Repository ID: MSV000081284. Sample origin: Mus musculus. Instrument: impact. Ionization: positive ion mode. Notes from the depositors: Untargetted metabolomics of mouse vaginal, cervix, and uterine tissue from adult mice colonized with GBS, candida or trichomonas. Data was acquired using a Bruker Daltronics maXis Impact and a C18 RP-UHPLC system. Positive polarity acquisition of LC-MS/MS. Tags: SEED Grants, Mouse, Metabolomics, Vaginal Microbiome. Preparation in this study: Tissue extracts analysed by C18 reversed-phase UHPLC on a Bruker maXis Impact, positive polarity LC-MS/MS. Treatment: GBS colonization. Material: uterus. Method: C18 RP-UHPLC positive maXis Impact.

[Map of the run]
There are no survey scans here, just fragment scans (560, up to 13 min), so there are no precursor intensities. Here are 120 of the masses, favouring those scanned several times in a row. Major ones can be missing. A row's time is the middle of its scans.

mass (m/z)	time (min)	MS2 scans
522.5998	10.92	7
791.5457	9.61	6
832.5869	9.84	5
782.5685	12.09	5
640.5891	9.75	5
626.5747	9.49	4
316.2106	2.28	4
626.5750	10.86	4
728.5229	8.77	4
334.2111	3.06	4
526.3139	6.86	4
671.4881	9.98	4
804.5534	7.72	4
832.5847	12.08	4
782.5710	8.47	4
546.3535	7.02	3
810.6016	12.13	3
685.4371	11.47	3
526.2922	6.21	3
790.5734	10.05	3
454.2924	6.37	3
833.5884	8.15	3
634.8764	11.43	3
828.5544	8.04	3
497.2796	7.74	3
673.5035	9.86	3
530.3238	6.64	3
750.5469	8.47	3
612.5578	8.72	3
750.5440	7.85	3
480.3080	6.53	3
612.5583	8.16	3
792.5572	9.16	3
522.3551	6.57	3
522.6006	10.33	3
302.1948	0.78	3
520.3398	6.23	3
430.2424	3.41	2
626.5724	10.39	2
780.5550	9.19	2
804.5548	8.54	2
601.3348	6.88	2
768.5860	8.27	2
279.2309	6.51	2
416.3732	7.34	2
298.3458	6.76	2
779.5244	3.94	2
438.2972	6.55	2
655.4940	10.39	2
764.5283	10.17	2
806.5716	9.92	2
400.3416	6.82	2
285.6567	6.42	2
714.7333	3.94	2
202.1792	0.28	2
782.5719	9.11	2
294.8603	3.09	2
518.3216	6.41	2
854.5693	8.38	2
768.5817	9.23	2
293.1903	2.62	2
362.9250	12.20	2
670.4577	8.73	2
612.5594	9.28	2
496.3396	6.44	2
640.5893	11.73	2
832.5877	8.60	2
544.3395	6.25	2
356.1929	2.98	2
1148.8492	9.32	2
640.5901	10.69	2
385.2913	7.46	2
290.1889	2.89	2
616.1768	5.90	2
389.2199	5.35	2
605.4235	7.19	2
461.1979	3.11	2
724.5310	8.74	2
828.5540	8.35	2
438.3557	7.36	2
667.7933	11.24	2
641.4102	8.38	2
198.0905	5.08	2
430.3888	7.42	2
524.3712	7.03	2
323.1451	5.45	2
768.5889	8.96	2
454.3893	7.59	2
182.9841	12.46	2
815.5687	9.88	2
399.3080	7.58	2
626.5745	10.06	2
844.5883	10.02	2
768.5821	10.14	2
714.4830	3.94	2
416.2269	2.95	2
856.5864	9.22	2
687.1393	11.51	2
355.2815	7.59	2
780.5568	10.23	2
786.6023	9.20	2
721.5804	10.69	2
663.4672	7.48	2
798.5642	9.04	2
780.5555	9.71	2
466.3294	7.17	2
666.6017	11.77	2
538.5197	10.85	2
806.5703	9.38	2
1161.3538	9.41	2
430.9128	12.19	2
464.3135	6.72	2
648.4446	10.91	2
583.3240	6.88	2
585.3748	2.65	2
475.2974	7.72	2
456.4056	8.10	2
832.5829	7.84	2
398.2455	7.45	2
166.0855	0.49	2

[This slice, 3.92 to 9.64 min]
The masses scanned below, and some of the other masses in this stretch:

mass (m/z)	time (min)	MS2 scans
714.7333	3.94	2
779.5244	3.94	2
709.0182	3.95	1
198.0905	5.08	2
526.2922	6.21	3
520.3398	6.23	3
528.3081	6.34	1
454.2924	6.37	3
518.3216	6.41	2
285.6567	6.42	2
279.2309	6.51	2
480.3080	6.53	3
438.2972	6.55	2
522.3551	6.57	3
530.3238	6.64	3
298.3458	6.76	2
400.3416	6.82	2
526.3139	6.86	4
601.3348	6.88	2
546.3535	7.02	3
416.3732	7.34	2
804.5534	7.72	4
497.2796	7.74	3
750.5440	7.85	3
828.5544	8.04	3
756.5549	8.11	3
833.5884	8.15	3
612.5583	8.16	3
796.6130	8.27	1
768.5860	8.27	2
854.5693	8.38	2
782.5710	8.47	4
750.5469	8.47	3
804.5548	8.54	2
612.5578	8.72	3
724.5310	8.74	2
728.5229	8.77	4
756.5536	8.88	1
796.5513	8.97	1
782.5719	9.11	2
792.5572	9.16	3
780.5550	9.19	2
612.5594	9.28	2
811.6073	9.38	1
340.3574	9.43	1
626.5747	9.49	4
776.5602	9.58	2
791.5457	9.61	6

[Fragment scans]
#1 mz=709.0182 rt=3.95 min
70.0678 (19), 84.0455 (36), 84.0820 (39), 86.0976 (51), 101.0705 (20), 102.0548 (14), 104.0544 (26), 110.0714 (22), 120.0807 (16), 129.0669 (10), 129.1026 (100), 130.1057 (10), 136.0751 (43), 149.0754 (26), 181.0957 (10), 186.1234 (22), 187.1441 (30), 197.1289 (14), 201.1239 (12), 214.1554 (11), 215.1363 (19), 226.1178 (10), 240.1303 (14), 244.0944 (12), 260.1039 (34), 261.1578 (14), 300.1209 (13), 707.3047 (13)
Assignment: Low-mass fragments fit 129.1026 C6H13N2O+, 120.0807 C8H10N+, 102.0548 C4H8NO2+, 101.0705 C4H9N2O+. Commonly read as 120.0807 (phenylalanine immonium), though other structures fit.

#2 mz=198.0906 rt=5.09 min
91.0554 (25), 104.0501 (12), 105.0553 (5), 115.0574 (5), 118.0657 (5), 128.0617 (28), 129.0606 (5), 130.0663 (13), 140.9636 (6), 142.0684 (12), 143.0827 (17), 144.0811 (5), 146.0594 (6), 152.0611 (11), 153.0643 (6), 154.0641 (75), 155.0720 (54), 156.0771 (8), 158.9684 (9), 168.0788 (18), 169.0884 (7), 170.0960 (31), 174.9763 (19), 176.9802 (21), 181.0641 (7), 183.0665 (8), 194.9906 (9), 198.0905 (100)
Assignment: Composition C13H12NO+; not identified further. Estimated probability 0.99.
Fragment ions: 104.0501 = C7H6N+ (C6H6O lost); 118.0657 = C8H8N+ (C5H4O lost); 128.0617 = C10H8+•; 144.0811 = C10H10N+ (C3H2O lost); 146.0594 = C9H8NO+ (C4H4 lost); 152.0611 = C12H8+•; 154.0641 = C11H8N+ (C2H4O lost); 155.0720 = C11H9N+•; 170.0960 = C12H12N+ (CO lost); 181.0641 = C13H9O+ (NH3 lost); 198.0905 = C13H12NO+ (precursor)

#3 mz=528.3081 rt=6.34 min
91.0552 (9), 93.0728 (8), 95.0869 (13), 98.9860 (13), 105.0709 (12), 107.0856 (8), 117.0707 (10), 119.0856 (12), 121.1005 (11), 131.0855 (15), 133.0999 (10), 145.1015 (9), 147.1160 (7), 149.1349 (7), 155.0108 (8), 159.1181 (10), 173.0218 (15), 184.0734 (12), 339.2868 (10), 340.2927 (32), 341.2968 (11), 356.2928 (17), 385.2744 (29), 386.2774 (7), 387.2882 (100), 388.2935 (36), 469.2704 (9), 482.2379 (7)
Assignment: Composition C27H47NO7P+; not identified further. Estimated probability 1.00.
Fragment ions: 91.0552 = C7H7+; 107.0856 = C8H11+; 117.0707 = C9H9+; 119.0856 = C9H11+; 121.1005 = C9H13+; 131.0855 = C10H11+; 145.1015 = C11H13+; 147.1160 = C11H15+; 155.0108 = C3H8O5P+; 173.0218 = C3H10O6P+; 356.2928 = C24H38NO+; 385.2744 = C25H37O3+; 387.2882 = C25H39O3+; 469.2704 = C25H42O6P+ (C2H5NO lost)

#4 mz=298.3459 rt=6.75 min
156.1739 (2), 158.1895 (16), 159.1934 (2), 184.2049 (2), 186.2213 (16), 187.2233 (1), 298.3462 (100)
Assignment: Composition C20H44N+; not identified further. Estimated probability 1.00.
Fragment ions: 156.1739 = C10H22N+; 158.1895 = C10H24N+; 184.2049 = C12H26N+; 186.2213 = C12H28N+; 298.3462 = C20H44N+ (precursor)

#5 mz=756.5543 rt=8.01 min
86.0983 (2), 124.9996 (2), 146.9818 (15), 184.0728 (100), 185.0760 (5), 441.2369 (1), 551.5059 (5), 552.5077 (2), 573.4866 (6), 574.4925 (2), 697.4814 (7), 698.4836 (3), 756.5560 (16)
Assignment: Ion C42H79NO8P+, likely [M+H]+ of C42H78NO8P; structure open. Estimated probability 0.95.
Fragment ions: 573.4866 = C37H65O4+; 697.4814 = C39H70O8P+ (C3H9N lost); 756.5560 = C42H79NO8P+ (precursor)

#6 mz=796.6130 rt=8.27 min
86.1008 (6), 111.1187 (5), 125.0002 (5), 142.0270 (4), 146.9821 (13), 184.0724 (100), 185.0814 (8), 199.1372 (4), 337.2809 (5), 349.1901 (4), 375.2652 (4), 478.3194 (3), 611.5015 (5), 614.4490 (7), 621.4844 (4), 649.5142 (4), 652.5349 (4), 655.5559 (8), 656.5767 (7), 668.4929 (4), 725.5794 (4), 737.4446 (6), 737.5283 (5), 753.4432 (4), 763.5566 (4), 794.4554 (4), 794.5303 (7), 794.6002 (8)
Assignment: Tentative composition C46H85NO7P+. The selected precursor is its M+2 isotope peak. Estimated probability 0.50.

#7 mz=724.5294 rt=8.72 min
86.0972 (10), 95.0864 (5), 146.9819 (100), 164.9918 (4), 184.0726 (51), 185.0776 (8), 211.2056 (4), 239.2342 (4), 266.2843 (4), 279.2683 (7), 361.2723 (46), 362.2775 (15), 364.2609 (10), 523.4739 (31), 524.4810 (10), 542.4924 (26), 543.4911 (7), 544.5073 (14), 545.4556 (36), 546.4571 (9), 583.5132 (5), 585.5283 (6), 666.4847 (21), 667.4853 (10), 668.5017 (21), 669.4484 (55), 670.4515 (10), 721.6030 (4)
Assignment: Tentative composition C41H75NO7P+. Estimated probability 0.69.
Fragment ions: 86.0972 = C5H12N+; 95.0864 = C7H11+; 266.2843 = C18H36N+; 279.2683 = C19H35O+; 361.2723 = C23H37O3+; 364.2609 = C18H39NO4P+; 524.4810 = C36H62NO+; 542.4924 = C36H64NO2+; 544.5073 = C36H66NO2+; 545.4556 = C35H61O4+; 666.4847 = C38H69NO6P+ (C3H6O lost); 668.5017 = C38H71NO6P+ (C3H4O lost)

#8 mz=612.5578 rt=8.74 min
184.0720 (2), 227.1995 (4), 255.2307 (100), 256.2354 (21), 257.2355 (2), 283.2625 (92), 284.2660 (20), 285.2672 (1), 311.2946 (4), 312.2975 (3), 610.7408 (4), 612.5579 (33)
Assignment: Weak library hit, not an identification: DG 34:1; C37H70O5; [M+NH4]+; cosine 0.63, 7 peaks. Candidate ion formulas, none certain: C37H74NO5+ 0.55. Under C37H74NO5+: assigned product ions: 311.2946 C20H39O2+, 283.2625 C18H35O2+, 255.2307 C16H31O2+, 227.1995 C14H27O2+.

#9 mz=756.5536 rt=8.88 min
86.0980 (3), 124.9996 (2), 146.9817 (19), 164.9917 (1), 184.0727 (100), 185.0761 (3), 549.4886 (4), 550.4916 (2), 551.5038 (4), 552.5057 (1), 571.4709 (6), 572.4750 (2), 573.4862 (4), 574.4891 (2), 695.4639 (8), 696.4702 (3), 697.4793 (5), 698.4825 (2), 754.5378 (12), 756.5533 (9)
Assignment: Ion C42H79NO8P+, likely [M+H]+ of C42H78NO8P; structure open. Estimated probability 0.87.
Fragment ions: 549.4886 = C35H65O4+; 571.4709 = C37H63O4+; 573.4862 = C37H65O4+; 697.4793 = C39H70O8P+ (C3H9N lost); 756.5533 = C42H79NO8P+ (precursor)

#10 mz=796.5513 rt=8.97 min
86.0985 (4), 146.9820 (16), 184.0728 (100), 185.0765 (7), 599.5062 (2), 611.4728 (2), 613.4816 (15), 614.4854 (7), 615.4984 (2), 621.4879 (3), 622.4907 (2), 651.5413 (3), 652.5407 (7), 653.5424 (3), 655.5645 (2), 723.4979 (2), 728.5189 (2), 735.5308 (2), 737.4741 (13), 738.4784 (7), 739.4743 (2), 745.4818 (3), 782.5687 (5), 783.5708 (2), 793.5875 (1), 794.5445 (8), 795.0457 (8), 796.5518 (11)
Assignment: Tentative composition C42H80NNaO9P+. Estimated probability 0.64.
Fragment ions: 146.9820 = C2H5NaO4P+; 737.4741 = C39H71NaO9P+ (C3H9N lost); 796.5518 = C42H80NNaO9P+ (precursor)

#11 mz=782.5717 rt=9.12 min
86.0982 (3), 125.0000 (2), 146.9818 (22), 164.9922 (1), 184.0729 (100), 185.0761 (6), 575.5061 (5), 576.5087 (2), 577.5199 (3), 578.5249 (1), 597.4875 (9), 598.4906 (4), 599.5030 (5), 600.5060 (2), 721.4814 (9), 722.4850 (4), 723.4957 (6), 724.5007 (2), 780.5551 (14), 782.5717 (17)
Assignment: Tentative composition C44H81NO8P+. Estimated probability 0.70. Likely class: Glycerophospholipids.
Fragment ions: 575.5061 = C37H67O4+; 599.5030 = C39H67O4+; 723.4957 = C41H72O8P+ (C3H9N lost); 782.5717 = C44H81NO8P+ (precursor)

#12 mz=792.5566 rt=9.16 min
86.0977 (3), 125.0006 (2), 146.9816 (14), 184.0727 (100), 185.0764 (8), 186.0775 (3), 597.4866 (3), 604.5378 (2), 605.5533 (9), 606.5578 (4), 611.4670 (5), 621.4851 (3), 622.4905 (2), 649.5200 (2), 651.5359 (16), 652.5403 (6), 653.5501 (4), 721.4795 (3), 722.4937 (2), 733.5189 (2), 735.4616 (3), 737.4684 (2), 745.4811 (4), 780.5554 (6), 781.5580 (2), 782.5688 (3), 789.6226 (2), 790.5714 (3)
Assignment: Tentative composition C45H79NO8P+. A better scan would help confirm this. Estimated probability 0.82.
Fragment ions: 651.5359 = C43H71O4+; 653.5501 = C43H73O4+

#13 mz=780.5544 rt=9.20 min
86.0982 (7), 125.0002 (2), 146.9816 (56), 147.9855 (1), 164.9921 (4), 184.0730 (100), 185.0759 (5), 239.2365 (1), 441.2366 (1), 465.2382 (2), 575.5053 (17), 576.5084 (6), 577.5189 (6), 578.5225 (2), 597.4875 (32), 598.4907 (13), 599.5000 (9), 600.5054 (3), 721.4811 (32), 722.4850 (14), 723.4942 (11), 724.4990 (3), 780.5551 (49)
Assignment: Tentative composition C42H80NNaO8P+. Estimated probability 0.62.
Fragment ions: 146.9816 = C2H5NaO4P+; 164.9921 = C2H7NaO5P+; 721.4811 = C39H71NaO8P+ (C3H9N lost); 723.4942 = C39H73NaO8P+ (C3H7N lost); 780.5551 = C42H80NNaO8P+ (precursor)

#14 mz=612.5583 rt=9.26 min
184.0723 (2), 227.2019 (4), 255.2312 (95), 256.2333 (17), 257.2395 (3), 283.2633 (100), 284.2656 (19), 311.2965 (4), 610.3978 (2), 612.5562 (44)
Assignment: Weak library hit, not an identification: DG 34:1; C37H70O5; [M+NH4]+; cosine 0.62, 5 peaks. Candidate ion formulas, none certain: C37H74NO5+ 0.27.

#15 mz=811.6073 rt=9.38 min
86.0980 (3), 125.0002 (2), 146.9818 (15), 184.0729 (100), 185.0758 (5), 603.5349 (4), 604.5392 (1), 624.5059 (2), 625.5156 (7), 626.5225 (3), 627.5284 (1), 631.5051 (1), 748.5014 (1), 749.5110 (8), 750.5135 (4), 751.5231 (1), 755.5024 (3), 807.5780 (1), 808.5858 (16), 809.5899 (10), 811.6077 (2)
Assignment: Probably PC 38:4, C46H84NO8P, as [M+H]+. The selected precursor is its M+1 isotope peak. Estimated probability 0.79.

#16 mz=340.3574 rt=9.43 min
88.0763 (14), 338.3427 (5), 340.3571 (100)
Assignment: Ion C22H46NO+, likely [M+H]+ of C22H45NO; structure open. Estimated probability 0.93.
Fragment ions: 88.0763 = C4H10NO+; 340.3571 = C22H46NO+ (precursor)
Ranked candidates for C22H45NO [M+H]+: 4-octadecylmorpholine, CCCCCCCCCCCCCCCCCCN1CCOCC1 (15%); N-octadecylbutanamide, CCCCCCCCCCCCCCCCCCNC(=O)CCC (4%); none of these (81%)

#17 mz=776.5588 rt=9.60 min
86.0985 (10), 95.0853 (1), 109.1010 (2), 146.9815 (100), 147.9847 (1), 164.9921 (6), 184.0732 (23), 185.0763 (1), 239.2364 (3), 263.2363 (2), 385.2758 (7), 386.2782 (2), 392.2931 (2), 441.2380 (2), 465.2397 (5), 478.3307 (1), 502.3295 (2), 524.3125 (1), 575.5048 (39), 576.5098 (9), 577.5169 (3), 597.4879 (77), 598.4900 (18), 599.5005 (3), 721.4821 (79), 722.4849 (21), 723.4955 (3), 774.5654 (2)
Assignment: Tentative composition C45H79NO7P+. Some main peaks are unassigned, so the spectrum may be mixed.

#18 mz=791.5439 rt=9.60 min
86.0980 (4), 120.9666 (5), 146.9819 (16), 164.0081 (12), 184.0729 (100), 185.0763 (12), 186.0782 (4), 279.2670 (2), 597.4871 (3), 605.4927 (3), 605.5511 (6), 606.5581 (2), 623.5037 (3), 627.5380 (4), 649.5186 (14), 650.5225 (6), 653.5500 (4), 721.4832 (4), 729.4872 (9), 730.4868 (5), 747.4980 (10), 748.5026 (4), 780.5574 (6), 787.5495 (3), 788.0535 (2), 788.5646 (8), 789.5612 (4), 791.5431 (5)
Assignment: Tentative composition C45H77NO8P+. The selected precursor is its M+1 isotope peak. Estimated probability 0.68.

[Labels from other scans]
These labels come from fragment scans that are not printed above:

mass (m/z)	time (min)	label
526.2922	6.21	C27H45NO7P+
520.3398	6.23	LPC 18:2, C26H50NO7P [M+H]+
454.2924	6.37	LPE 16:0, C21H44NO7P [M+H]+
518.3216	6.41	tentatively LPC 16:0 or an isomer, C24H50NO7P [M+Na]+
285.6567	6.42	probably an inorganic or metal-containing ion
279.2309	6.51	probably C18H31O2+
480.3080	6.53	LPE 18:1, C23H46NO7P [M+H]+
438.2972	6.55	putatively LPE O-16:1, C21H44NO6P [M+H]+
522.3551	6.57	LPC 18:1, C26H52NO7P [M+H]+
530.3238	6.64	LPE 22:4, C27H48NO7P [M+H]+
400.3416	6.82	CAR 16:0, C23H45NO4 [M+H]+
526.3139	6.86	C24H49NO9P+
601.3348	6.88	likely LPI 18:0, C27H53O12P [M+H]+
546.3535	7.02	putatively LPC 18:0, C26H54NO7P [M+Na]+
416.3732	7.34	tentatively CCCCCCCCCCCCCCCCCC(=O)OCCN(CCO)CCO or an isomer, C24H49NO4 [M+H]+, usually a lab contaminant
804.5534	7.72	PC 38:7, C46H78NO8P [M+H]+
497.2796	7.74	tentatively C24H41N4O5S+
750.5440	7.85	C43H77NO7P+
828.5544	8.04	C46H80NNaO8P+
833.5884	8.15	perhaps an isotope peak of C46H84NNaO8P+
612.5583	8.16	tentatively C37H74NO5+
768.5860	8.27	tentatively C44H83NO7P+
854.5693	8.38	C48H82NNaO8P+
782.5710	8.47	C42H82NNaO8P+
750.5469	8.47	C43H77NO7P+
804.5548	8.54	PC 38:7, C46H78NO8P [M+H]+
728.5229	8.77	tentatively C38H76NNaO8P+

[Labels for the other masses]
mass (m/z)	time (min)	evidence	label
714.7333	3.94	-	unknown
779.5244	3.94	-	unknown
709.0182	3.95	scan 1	unknown
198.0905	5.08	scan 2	C13H12NO+
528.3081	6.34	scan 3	C27H47NO7P+
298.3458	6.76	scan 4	C20H44N+
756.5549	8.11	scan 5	probably C42H78NO8P [M+H]+
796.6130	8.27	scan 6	perhaps an isotope peak of C46H85NO7P+
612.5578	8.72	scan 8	unknown
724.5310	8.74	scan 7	tentatively C41H75NO7P+
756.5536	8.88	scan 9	probably C42H78NO8P [M+H]+
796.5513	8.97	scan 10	tentatively C42H80NNaO9P+
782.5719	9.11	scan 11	tentatively C44H81NO8P+
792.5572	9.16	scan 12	tentatively C45H79NO8P+
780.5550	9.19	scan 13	tentatively C42H80NNaO8P+
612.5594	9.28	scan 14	unknown
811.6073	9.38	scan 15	perhaps an isotope peak of C46H85NO8P+
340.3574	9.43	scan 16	probably C22H45NO [M+H]+
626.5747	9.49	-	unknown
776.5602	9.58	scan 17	tentatively C45H79NO7P+ (the spectrum may be mixed)
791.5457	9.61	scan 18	perhaps an isotope peak of C45H77NO8P+